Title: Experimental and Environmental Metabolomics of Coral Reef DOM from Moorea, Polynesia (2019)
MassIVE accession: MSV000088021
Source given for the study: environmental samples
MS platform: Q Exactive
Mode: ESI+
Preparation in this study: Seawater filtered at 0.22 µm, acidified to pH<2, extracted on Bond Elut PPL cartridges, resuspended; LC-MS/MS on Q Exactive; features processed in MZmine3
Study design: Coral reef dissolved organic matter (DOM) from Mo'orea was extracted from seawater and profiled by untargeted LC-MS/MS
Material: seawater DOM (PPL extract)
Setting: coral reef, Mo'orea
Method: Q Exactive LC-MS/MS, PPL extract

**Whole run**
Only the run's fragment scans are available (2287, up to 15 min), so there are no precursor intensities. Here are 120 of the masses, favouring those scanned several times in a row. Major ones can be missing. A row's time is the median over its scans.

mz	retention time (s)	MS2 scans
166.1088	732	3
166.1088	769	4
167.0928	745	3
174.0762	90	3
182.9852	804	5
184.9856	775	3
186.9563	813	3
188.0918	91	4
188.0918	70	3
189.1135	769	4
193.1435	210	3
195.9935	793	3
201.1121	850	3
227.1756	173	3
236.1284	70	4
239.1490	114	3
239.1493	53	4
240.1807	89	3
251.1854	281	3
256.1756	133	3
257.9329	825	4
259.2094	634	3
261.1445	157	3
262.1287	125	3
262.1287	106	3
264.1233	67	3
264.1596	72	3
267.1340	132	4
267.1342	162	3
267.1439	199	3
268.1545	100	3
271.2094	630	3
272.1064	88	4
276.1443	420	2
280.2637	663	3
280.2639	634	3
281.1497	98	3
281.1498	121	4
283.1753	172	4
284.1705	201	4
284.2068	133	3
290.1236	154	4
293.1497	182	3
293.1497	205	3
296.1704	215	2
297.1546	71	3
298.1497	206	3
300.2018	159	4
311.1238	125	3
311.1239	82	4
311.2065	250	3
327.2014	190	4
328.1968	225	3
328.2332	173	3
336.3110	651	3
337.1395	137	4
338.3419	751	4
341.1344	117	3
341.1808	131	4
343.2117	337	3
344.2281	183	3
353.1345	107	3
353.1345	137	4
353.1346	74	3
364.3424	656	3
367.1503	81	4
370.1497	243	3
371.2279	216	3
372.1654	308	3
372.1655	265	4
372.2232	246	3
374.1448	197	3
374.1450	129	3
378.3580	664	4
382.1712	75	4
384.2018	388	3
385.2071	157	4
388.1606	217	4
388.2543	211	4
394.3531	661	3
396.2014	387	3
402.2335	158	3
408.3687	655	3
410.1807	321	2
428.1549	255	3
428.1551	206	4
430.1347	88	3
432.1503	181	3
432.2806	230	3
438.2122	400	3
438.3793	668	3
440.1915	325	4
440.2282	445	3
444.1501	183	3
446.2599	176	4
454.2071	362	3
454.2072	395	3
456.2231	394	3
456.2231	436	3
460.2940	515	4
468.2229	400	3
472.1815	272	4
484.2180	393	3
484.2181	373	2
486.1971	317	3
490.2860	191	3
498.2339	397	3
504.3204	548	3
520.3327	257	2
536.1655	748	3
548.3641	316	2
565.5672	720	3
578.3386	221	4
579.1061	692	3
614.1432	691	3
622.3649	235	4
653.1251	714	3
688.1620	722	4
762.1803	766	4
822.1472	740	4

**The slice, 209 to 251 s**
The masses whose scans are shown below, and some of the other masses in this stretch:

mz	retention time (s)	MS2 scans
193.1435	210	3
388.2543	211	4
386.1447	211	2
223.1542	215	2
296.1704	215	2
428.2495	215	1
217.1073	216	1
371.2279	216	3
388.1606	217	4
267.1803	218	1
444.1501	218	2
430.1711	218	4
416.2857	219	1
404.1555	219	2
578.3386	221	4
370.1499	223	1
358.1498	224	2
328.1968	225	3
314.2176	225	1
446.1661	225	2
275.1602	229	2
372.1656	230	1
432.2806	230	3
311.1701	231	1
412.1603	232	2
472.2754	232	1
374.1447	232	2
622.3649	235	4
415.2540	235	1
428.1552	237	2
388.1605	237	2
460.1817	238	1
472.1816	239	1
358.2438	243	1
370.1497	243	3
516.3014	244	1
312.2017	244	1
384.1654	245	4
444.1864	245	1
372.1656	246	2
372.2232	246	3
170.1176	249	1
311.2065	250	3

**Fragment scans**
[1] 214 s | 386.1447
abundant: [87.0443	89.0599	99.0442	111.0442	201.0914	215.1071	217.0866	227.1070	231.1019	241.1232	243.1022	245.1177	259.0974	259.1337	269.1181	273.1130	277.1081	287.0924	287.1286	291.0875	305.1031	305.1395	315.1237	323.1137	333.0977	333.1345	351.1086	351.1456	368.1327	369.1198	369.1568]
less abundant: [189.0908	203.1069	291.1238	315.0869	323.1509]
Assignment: Ion C17H24NO9+, likely [M+NH4]+ of C17H20O9; structure open. Confidence 0.94.
Annotated peaks:
m/z 369.1198 C17H21O9+ (loss of NH3)
m/z 351.1086 C17H19O8+ (loss of H2O + NH3)
m/z 333.0977 C17H17O7+ (loss of 2 H2O + NH3)
m/z 323.1137 C16H19O7+ (loss of CH5NO2)
m/z 315.0869 C17H15O6+
m/z 305.1031 C16H17O6+
m/z 291.1238 C16H19O5+ (loss of CH5NO4)
m/z 291.0875 C15H15O6+
m/z 287.0924 C16H15O5+
m/z 277.1081 C15H17O5+
m/z 273.1130 C16H17O4+
m/z 259.1337 C16H19O3+
m/z 259.0974 C15H15O4+
m/z 245.1177 C15H17O3+
m/z 243.1022 C15H15O3+
m/z 241.1232 C16H17O2+
m/z 231.1019 C14H15O3+
m/z 227.1070 C15H15O2+
m/z 217.0866 C13H13O3+
m/z 215.1071 C14H15O2+
m/z 203.1069 C13H15O2+
m/z 201.0914 C13H13O2+
m/z 189.0908 C12H13O2+
m/z 111.0442 C6H7O2+
m/z 99.0442 C5H7O2+
m/z 89.0599 C4H9O2+
m/z 87.0443 C4H7O2+

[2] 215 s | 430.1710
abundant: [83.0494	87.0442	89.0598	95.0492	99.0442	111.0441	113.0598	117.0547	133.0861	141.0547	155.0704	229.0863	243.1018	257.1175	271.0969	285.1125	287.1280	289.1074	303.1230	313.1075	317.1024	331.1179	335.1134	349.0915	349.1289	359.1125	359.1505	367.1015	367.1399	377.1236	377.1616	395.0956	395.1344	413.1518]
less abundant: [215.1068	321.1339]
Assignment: Ion C19H28NO10+, likely [M+NH4]+ of C19H24O10; structure open. Confidence 0.97.
Annotated peaks:
m/z 395.1344 C19H23O9+ (loss of H2O + NH3)
m/z 377.1236 C19H21O8+ (loss of 2 H2O + NH3)
m/z 367.1399 C18H23O8+ (loss of CH5NO2)
m/z 367.1015 C17H19O9+
m/z 359.1125 C19H19O7+
m/z 349.1289 C18H21O7+
m/z 349.0915 C17H17O8+
m/z 335.1134 C17H19O7+
m/z 331.1179 C18H19O6+
m/z 321.1339 C17H21O6+
m/z 317.1024 C17H17O6+
m/z 313.1075 C18H17O5+
m/z 303.1230 C17H19O5+
m/z 289.1074 C16H17O5+
m/z 287.1280 C17H19O4+
m/z 285.1125 C17H17O4+
m/z 271.0969 C16H15O4+
m/z 257.1175 C16H17O3+
m/z 229.0863 C14H13O3+
m/z 215.1068 C14H15O2+
m/z 155.0704 C8H11O3+
m/z 141.0547 C7H9O3+
m/z 133.0861 C6H13O3+
m/z 117.0547 C5H9O3+
m/z 113.0598 C6H9O2+
m/z 111.0441 C6H7O2+
m/z 99.0442 C5H7O2+
m/z 95.0492 C6H7O+
m/z 89.0598 C4H9O2+
m/z 87.0442 C4H7O2+
m/z 83.0494 C5H7O+

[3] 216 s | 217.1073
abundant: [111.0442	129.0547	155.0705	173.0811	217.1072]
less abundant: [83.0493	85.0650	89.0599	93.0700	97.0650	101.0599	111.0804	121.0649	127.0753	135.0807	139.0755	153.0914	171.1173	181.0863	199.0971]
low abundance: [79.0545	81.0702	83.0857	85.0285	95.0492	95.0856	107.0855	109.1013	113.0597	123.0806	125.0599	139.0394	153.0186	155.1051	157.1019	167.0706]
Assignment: Ion formula C10H17O5+; adduct and structure open. Confidence 0.99.
Annotated peaks:
m/z 217.1072 precursor
m/z 199.0971 C10H15O4+ (loss of H2O)
m/z 181.0863 C10H13O3+ (loss of 2 H2O)
m/z 173.0811 C8H13O4+ (loss of C2H4O)
m/z 167.0706 C9H11O3+
m/z 155.0705 C8H11O3+ (loss of C2H6O2)
m/z 153.0914 C9H13O2+ (loss of CH2O2 + H2O)
m/z 139.0755 C8H11O2+ (loss of C2H6O3)
m/z 135.0807 C9H11O+
m/z 129.0547 C6H9O3+ (loss of C4H8O2)
m/z 127.0753 C7H11O2+ (loss of C3H6O3)
m/z 125.0599 C7H9O2+ (loss of C3H8O3)
m/z 121.0649 C8H9O+
m/z 113.0597 C6H9O2+
m/z 111.0804 C7H11O+
m/z 111.0442 C6H7O2+
m/z 109.1013 C8H13+
m/z 107.0855 C8H11+
m/z 101.0599 C5H9O2+
m/z 97.0650 C6H9O+
m/z 93.0700 C7H9+
m/z 89.0599 C4H9O2+
m/z 85.0650 C5H9O+
m/z 83.0857 C6H11+
m/z 83.0493 C5H7O+

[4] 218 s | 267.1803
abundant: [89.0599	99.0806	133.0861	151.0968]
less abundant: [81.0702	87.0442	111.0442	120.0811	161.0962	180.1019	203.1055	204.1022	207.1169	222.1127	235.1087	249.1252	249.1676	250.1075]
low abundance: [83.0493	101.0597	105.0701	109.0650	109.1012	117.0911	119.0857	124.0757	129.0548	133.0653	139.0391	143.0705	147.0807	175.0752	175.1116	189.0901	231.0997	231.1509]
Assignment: Ion C12H27O6+, likely [M+H]+ of C12H26O6; structure open. Confidence 0.98.
Annotated peaks:
m/z 151.0968 C6H15O4+
m/z 143.0705 C7H11O3+
m/z 133.0861 C6H13O3+
m/z 129.0548 C6H9O3+
m/z 119.0857 C9H11+
m/z 111.0442 C6H7O2+
m/z 109.1012 C8H13+
m/z 109.0650 C7H9O+
m/z 105.0701 C8H9+
m/z 101.0597 C5H9O2+
m/z 99.0806 C6H11O+
m/z 89.0599 C4H9O2+
m/z 87.0442 C4H7O2+
m/z 81.0702 C6H9+

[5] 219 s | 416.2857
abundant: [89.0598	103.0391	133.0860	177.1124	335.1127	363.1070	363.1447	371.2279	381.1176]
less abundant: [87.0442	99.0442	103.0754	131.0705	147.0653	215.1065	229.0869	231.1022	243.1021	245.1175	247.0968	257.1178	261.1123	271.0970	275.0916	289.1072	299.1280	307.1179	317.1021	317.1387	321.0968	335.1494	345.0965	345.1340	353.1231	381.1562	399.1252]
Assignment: Ion C18H42NO9+, likely [M+NH4]+ of C18H38O9; structure open. Confidence 0.97.
Annotated peaks:
m/z 371.2279 C16H35O9+ (loss of C2H7N)
m/z 215.1065 C14H15O2+
m/z 177.1124 C8H17O4+
m/z 147.0653 C6H11O4+
m/z 133.0860 C6H13O3+
m/z 131.0705 C6H11O3+
m/z 103.0754 C5H11O2+
m/z 103.0391 C4H7O3+
m/z 99.0442 C5H7O2+
m/z 89.0598 C4H9O2+
m/z 87.0442 C4H7O2+

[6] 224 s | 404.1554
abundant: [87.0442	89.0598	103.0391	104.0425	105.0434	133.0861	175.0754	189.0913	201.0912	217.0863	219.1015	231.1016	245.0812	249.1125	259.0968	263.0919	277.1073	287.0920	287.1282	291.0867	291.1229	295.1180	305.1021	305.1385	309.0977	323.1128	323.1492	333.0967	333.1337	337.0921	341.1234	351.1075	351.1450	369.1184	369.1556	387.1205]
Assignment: Ion C17H26NO10+, likely [M+NH4]+ of C17H22O10; structure open. Confidence 0.97.
Annotated peaks:
m/z 369.1184 C17H21O9+ (loss of H2O + NH3)
m/z 351.1075 C17H19O8+ (loss of 2 H2O + NH3)
m/z 341.1234 C16H21O8+ (loss of CH5NO2)
m/z 337.0921 C16H17O8+
m/z 333.0967 C17H17O7+
m/z 323.1128 C16H19O7+
m/z 309.0977 C15H17O7+
m/z 305.1021 C16H17O6+
m/z 295.1180 C15H19O6+
m/z 291.1229 C16H19O5+
m/z 291.0867 C15H15O6+
m/z 287.0920 C16H15O5+
m/z 277.1073 C15H17O5+
m/z 263.0919 C14H15O5+
m/z 259.0968 C15H15O4+
m/z 249.1125 C14H17O4+
m/z 245.0812 C14H13O4+
m/z 231.1016 C14H15O3+
m/z 219.1015 C13H15O3+
m/z 217.0863 C13H13O3+
m/z 201.0912 C13H13O2+
m/z 189.0913 C12H13O2+
m/z 175.0754 C11H11O2+
m/z 133.0861 C6H13O3+
m/z 103.0391 C4H7O3+
m/z 89.0598 C4H9O2+
m/z 87.0442 C4H7O2+

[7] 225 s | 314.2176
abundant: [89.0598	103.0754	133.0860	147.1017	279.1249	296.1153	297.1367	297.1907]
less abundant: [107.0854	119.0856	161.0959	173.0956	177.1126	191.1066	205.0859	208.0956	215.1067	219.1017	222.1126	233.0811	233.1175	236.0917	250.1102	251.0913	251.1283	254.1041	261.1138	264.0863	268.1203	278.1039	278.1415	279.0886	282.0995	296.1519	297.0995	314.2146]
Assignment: Ion C13H32NO7+, likely [M+NH4]+ of C13H28O7; structure open. Confidence 0.98.
Annotated peaks:
m/z 314.2146 precursor
m/z 297.1907 C13H29O7+ (loss of NH3)
m/z 161.0959 C11H13O+
m/z 147.1017 C7H15O3+
m/z 133.0860 C6H13O3+
m/z 119.0856 C9H11+
m/z 107.0854 C8H11+
m/z 103.0754 C5H11O2+
m/z 89.0598 C4H9O2+
Ranked candidates for C13H28O7 [M+NH4]+:
hexaethylene glycol monomethyl ether, COCCOCCOCCOCCOCCOCCO (0.46)
other (0.54)

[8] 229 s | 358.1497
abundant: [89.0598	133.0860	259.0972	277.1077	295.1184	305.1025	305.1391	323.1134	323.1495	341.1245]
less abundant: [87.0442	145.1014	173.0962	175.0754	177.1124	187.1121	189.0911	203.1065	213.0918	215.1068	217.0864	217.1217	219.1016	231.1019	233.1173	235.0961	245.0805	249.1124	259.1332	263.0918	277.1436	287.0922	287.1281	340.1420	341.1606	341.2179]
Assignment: Ion formula C16H24NO8+; adduct and structure open. Confidence 1.00.
Annotated peaks:
m/z 341.1245 C16H21O8+ (loss of NH3)
m/z 323.1134 C16H19O7+ (loss of H2O + NH3)
m/z 305.1025 C16H17O6+ (loss of 2 H2O + NH3)
m/z 295.1184 C15H19O6+ (loss of CH5NO2)
m/z 287.0922 C16H15O5+
m/z 277.1077 C15H17O5+
m/z 263.0918 C14H15O5+
m/z 259.0972 C15H15O4+
m/z 249.1124 C14H17O4+
m/z 245.0805 C14H13O4+
m/z 235.0961 C13H15O4+
m/z 233.1173 C14H17O3+
m/z 231.1019 C14H15O3+
m/z 219.1016 C13H15O3+
m/z 217.1217 C14H17O2+
m/z 217.0864 C13H13O3+
m/z 215.1068 C14H15O2+
m/z 213.0918 C14H13O2+
m/z 203.1065 C13H15O2+
m/z 189.0911 C12H13O2+
m/z 187.1121 C13H15O+
m/z 177.1124 C8H17O4+
m/z 175.0754 C11H11O2+
m/z 173.0962 C12H13O+
m/z 145.1014 C11H13+
m/z 133.0860 C6H13O3+
m/z 89.0598 C4H9O2+
m/z 87.0442 C4H7O2+

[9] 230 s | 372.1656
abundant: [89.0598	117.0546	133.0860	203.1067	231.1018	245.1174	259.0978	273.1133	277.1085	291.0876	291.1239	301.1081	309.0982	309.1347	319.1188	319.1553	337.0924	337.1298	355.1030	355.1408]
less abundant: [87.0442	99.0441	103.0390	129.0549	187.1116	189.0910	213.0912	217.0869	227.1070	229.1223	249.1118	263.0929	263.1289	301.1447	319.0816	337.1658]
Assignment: Ion C17H26NO8+, likely [M+NH4]+ of C17H22O8; structure open. Confidence 0.95.
Annotated peaks:
m/z 337.1298 C17H21O7+ (loss of H2O + NH3)
m/z 319.1188 C17H19O6+ (loss of 2 H2O + NH3)
m/z 309.1347 C16H21O6+ (loss of CH5NO2)
m/z 309.0982 C15H17O7+
m/z 301.1081 C17H17O5+
m/z 291.1239 C16H19O5+
m/z 291.0876 C15H15O6+
m/z 273.1133 C16H17O4+
m/z 263.1289 C15H19O4+
m/z 249.1118 C14H17O4+
m/z 245.1174 C15H17O3+
m/z 231.1018 C14H15O3+
m/z 229.1223 C15H17O2+
m/z 227.1070 C15H15O2+
m/z 213.0912 C14H13O2+
m/z 203.1067 C13H15O2+
m/z 189.0910 C12H13O2+
m/z 187.1116 C13H15O+
m/z 133.0860 C6H13O3+
m/z 129.0549 C6H9O3+
m/z 117.0546 C5H9O3+
m/z 103.0390 C4H7O3+
m/z 99.0441 C5H7O2+
m/z 89.0598 C4H9O2+
m/z 87.0442 C4H7O2+

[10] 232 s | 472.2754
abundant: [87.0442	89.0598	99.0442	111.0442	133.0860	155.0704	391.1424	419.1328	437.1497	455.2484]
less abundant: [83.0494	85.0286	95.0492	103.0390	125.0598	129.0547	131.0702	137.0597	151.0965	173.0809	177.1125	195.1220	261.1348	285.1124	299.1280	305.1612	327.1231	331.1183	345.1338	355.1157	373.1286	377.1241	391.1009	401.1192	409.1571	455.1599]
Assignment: Ion C20H42NO11+, likely [M+NH4]+ of C20H38O11; structure open. Confidence 0.89.
Annotated peaks:
m/z 455.2484 C20H39O11+ (loss of NH3)
m/z 195.1220 C8H19O5+
m/z 177.1125 C8H17O4+
m/z 173.0809 C8H13O4+
m/z 155.0704 C8H11O3+
m/z 151.0965 C6H15O4+
m/z 137.0597 C8H9O2+
m/z 133.0860 C6H13O3+
m/z 131.0702 C6H11O3+
m/z 129.0547 C6H9O3+
m/z 125.0598 C7H9O2+
m/z 111.0442 C6H7O2+
m/z 103.0390 C4H7O3+
m/z 99.0442 C5H7O2+
m/z 95.0492 C6H7O+
m/z 89.0598 C4H9O2+
m/z 87.0442 C4H7O2+
m/z 85.0286 C4H5O2+
m/z 83.0494 C5H7O+
Ranked candidates for C20H38O11 [M+NH4]+:
OCCOCCOCCOCCOC1COC2C(OCCOCCOCCO)COC12 (in silico) (0.12)
OCCOCCOCCOCCOC=COC=COCCOCCOCCOCCO (in silico) (0.03)
other (0.85)

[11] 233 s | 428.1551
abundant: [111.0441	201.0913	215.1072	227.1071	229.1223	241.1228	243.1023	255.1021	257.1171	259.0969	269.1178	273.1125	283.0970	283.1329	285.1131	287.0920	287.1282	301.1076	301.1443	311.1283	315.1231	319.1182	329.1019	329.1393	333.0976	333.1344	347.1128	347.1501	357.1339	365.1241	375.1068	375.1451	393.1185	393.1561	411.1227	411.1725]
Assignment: Ion C19H26NO10+, likely [M+NH4]+ of C19H22O10; structure open. Confidence 0.90.
Annotated peaks:
m/z 393.1185 C19H21O9+ (loss of H2O + NH3)
m/z 375.1068 C19H19O8+ (loss of 2 H2O + NH3)
m/z 365.1241 C18H21O8+ (loss of CH5NO2)
m/z 347.1128 C18H19O7+
m/z 333.1344 C18H21O6+ (loss of CH5NO4)
m/z 333.0976 C17H17O7+
m/z 329.1019 C18H17O6+
m/z 319.1182 C17H19O6+
m/z 315.1231 C18H19O5+
m/z 301.1443 C18H21O4+
m/z 301.1076 C17H17O5+
m/z 287.1282 C17H19O4+
m/z 287.0920 C16H15O5+
m/z 285.1131 C17H17O4+
m/z 283.1329 C18H19O3+
m/z 283.0970 C17H15O4+
m/z 273.1125 C16H17O4+
m/z 269.1178 C17H17O3+
m/z 259.0969 C15H15O4+
m/z 257.1171 C16H17O3+
m/z 255.1021 C16H15O3+
m/z 243.1023 C15H15O3+
m/z 241.1228 C16H17O2+
m/z 229.1223 C15H17O2+
m/z 227.1071 C15H15O2+
m/z 215.1072 C14H15O2+
m/z 201.0913 C13H13O2+
m/z 111.0441 C6H7O2+

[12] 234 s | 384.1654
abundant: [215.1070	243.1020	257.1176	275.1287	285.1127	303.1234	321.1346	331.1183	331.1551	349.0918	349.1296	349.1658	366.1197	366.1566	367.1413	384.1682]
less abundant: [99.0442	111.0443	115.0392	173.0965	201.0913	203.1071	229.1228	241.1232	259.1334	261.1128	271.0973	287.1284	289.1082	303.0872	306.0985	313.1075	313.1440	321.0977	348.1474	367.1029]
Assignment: Ion C18H26NO8+, likely [M+NH4]+ of C18H22O8; structure open. Confidence 0.98.
Annotated peaks:
m/z 384.1682 precursor
m/z 349.1296 C18H21O7+ (loss of H2O + NH3)
m/z 331.1183 C18H19O6+ (loss of 2 H2O + NH3)
m/z 321.1346 C17H21O6+ (loss of CH5NO2)
m/z 321.0977 C16H17O7+
m/z 313.1075 C18H17O5+
m/z 306.0985 C15H16NO6+
m/z 303.1234 C17H19O5+
m/z 303.0872 C16H15O6+
m/z 289.1082 C16H17O5+
m/z 287.1284 C17H19O4+
m/z 285.1127 C17H17O4+
m/z 275.1287 C16H19O4+
m/z 271.0973 C16H15O4+
m/z 261.1128 C15H17O4+
m/z 259.1334 C16H19O3+
m/z 257.1176 C16H17O3+
m/z 243.1020 C15H15O3+
m/z 241.1232 C16H17O2+
m/z 229.1228 C15H17O2+
m/z 215.1070 C14H15O2+
m/z 203.1071 C13H15O2+
m/z 201.0913 C13H13O2+
m/z 173.0965 C12H13O+
m/z 115.0392 C5H7O3+
m/z 111.0443 C6H7O2+
m/z 99.0442 C5H7O2+

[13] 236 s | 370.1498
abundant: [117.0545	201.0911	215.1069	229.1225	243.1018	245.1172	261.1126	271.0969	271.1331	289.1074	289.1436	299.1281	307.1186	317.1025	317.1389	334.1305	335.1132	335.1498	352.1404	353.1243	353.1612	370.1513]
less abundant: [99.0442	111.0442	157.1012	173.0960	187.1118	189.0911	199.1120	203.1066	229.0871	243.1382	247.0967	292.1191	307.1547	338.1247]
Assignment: Ion formula C17H24NO8+; adduct and structure open. Confidence 0.99.
Annotated peaks:
m/z 370.1513 precursor
m/z 353.1243 C17H21O8+ (loss of NH3)
m/z 352.1404 C17H22NO7+ (loss of H2O)
m/z 338.1247 C16H20NO7+ (loss of CH4O)
m/z 335.1132 C17H19O7+ (loss of H2O + NH3)
m/z 317.1025 C17H17O6+ (loss of 2 H2O + NH3)
m/z 307.1186 C16H19O6+ (loss of CH5NO2)
m/z 292.1191 C15H18NO5+ (loss of C2H6O3)
m/z 289.1074 C16H17O5+
m/z 271.0969 C16H15O4+
m/z 261.1126 C15H17O4+
m/z 247.0967 C14H15O4+
m/z 245.1172 C15H17O3+
m/z 243.1382 C16H19O2+
m/z 243.1018 C15H15O3+
m/z 229.1225 C15H17O2+
m/z 229.0871 C14H13O3+
m/z 215.1069 C14H15O2+
m/z 203.1066 C13H15O2+
m/z 201.0911 C13H13O2+
m/z 199.1120 C14H15O+
m/z 189.0911 C12H13O2+
m/z 187.1118 C13H15O+
m/z 173.0960 C12H13O+
m/z 157.1012 C12H13+
m/z 117.0545 C5H9O3+
m/z 111.0442 C6H7O2+
m/z 99.0442 C5H7O2+

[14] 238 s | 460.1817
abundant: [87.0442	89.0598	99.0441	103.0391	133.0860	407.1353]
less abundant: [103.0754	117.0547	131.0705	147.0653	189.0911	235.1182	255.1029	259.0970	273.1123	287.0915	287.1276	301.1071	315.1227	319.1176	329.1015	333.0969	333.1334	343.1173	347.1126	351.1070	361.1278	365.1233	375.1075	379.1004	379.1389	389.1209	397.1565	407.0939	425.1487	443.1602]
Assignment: Ion C20H30NO11+, likely [M+NH4]+ of C20H26O11; structure open. Confidence 0.90.
Annotated peaks:
m/z 407.1353 C20H23O9+ (loss of 2 H2O + NH3)
m/z 379.1389 C19H23O8+
m/z 375.1075 C19H19O8+
m/z 365.1233 C18H21O8+
m/z 361.1278 C19H21O7+
m/z 351.1070 C17H19O8+
m/z 347.1126 C18H19O7+
m/z 343.1173 C19H19O6+
m/z 333.1334 C18H21O6+
m/z 333.0969 C17H17O7+
m/z 329.1015 C18H17O6+
m/z 319.1176 C17H19O6+
m/z 315.1227 C18H19O5+
m/z 301.1071 C17H17O5+
m/z 287.1276 C17H19O4+
m/z 235.1182 C10H19O6+
m/z 189.0911 C12H13O2+
m/z 147.0653 C6H11O4+
m/z 133.0860 C6H13O3+
m/z 131.0705 C6H11O3+
m/z 117.0547 C5H9O3+
m/z 103.0754 C5H11O2+
m/z 103.0391 C4H7O3+
m/z 99.0441 C5H7O2+
m/z 89.0598 C4H9O2+
m/z 87.0442 C4H7O2+

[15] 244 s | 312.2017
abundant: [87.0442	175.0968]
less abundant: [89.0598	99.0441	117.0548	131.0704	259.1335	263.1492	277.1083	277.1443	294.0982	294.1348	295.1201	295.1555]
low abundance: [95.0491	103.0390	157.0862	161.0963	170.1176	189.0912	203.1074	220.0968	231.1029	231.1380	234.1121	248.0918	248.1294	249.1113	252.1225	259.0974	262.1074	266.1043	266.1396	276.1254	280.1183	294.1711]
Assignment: Ion C13H30NO7+, likely [M+NH4]+ of C13H26O7; structure open. Confidence 0.98.
Annotated peaks:
m/z 263.1492 C12H23O6+
m/z 170.1176 C9H16NO2+
m/z 131.0704 C6H11O3+
m/z 117.0548 C5H9O3+
m/z 99.0441 C5H7O2+
m/z 89.0598 C4H9O2+
m/z 87.0442 C4H7O2+

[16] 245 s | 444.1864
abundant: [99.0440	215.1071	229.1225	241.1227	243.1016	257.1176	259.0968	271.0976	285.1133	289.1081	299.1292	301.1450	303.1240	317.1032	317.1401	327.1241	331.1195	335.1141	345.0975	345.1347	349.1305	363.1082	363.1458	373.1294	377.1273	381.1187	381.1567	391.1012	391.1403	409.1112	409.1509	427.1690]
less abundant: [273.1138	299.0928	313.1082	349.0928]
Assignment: Ion C20H30NO10+, likely [M+NH4]+ of C20H26O10; structure open. Confidence 0.98.
Annotated peaks:
m/z 409.1509 C20H25O9+ (loss of H2O + NH3)
m/z 391.1403 C20H23O8+ (loss of 2 H2O + NH3)
m/z 381.1187 C18H21O9+
m/z 373.1294 C20H21O7+
m/z 363.1082 C18H19O8+
m/z 349.0928 C17H17O8+
m/z 345.1347 C19H21O6+
m/z 345.0975 C18H17O7+
m/z 335.1141 C17H19O7+
m/z 327.1241 C19H19O5+
m/z 317.1032 C17H17O6+
m/z 313.1082 C18H17O5+
m/z 303.1240 C17H19O5+
m/z 299.1292 C18H19O4+
m/z 299.0928 C17H15O5+
m/z 285.1133 C17H17O4+
m/z 243.1016 C15H15O3+
m/z 241.1227 C16H17O2+
m/z 229.1225 C15H17O2+
m/z 215.1071 C14H15O2+
m/z 99.0440 C5H7O2+

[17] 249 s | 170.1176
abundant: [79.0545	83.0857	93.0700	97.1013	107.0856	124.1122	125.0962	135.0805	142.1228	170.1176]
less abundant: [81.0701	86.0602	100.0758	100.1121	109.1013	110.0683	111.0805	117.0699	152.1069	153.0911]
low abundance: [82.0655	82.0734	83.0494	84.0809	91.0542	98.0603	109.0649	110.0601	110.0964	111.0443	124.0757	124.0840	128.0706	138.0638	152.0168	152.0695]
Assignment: Ion formula C9H16NO2+; adduct and structure open. Confidence 1.00.
Annotated peaks:
m/z 170.1176 precursor
m/z 153.0911 C9H13O2+ (loss of NH3)
m/z 152.1069 C9H14NO+ (loss of H2O)
m/z 142.1228 C8H16NO+ (loss of CO)
m/z 135.0805 C9H11O+ (loss of H2O + NH3)
m/z 128.0706 C6H10NO2+ (loss of C3H6)
m/z 125.0962 C8H13O+ (loss of CH3NO)
m/z 124.1122 C8H14N+ (loss of CH2O2)
m/z 117.0699 C9H9+ (loss of 2 H2O + NH3)
m/z 111.0805 C7H11O+ (loss of C2H5NO)
m/z 110.0601 C6H8NO+ (loss of C3H8O)
m/z 109.1013 C8H13+ (loss of CH3NO2)
m/z 107.0856 C8H11+ (loss of CH5NO2)
m/z 100.1121 C6H14N+ (loss of C3H2O2)
m/z 100.0758 C5H10NO+ (loss of C4H6O)
m/z 97.1013 C7H13+ (loss of C2H3NO2)
m/z 93.0700 C7H9+ (loss of C2H7NO2)
m/z 91.0542 C7H7+
m/z 86.0602 C4H8NO+ (loss of C5H8O)
m/z 83.0857 C6H11+ (loss of C3H5NO2)
m/z 83.0494 C5H7O+ (loss of C4H9NO)
m/z 82.0655 C5H8N+ (loss of C4H8O2)
m/z 81.0701 C6H9+ (loss of C3H7NO2)
m/z 79.0545 C6H7+ (loss of C3H9NO2)
Ranked candidates for C9H17NO3 [M+H-H2O]+:
9-amino-9-oxononanoic acid, NC(=O)CCCCCCCC(=O)O (0.10)
other (0.90)

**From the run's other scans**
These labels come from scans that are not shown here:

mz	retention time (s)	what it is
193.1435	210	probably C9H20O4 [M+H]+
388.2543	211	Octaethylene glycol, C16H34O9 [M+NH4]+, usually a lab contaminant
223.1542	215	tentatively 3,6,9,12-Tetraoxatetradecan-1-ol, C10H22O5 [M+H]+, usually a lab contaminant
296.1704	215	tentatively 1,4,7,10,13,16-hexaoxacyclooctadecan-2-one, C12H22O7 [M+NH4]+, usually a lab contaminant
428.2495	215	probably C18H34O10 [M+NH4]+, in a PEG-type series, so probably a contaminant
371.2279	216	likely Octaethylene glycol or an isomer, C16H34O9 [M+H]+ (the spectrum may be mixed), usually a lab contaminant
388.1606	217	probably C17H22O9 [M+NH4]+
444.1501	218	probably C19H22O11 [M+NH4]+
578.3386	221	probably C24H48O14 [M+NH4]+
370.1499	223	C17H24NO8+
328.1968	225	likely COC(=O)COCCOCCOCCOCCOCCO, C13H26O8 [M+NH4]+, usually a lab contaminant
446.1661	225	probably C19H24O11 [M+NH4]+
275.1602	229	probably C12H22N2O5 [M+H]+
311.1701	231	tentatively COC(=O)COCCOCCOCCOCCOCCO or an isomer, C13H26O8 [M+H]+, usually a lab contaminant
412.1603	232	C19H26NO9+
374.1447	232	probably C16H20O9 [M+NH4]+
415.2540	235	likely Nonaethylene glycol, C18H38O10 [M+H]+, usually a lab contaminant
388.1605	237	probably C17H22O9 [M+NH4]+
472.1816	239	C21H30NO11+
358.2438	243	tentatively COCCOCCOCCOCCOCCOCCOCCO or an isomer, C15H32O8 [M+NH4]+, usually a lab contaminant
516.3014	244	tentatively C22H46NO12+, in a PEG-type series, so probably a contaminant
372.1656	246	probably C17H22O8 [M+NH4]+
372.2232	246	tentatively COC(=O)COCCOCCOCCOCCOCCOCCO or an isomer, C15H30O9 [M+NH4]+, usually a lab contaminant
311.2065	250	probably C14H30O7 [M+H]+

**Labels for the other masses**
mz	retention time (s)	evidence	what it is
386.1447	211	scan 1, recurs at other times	probably C17H20O9 [M+NH4]+ (perhaps background, or a peak's tail)
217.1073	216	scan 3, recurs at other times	C10H17O5+ (perhaps background, or a peak's tail)
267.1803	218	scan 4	probably C12H26O6 [M+H]+
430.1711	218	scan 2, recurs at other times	probably C19H24O10 [M+NH4]+ (perhaps background, or a peak's tail)
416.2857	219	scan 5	probably C18H38O9 [M+NH4]+
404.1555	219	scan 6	probably C17H22O10 [M+NH4]+
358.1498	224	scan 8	C16H24NO8+
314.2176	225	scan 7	probably C13H28O7 [M+NH4]+
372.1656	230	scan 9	probably C17H22O8 [M+NH4]+
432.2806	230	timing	probably [M+NH4]+ of the molecule that gives 415.2540 (likely Nonaethylene glycol), usually a lab contaminant
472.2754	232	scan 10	probably C20H38O11 [M+NH4]+, in a PEG-type series, so probably a contaminant
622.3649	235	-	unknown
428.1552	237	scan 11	probably C19H22O10 [M+NH4]+
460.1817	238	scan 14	probably C20H26O11 [M+NH4]+
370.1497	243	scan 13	C17H24NO8+
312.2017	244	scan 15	probably C13H26O7 [M+NH4]+
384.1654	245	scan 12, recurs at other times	probably C18H22O8 [M+NH4]+ (perhaps background, or a peak's tail)
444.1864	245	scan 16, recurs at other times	probably C20H26O10 [M+NH4]+ (perhaps background, or a peak's tail)
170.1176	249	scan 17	C9H16NO2+

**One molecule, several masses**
- At 235 s, 2 masses probably come from one molecule, likely Nonaethylene glycol (C18H38O10), usually a lab contaminant: 415.2540 [M+H]+ and 432.2806 [M+NH4]+.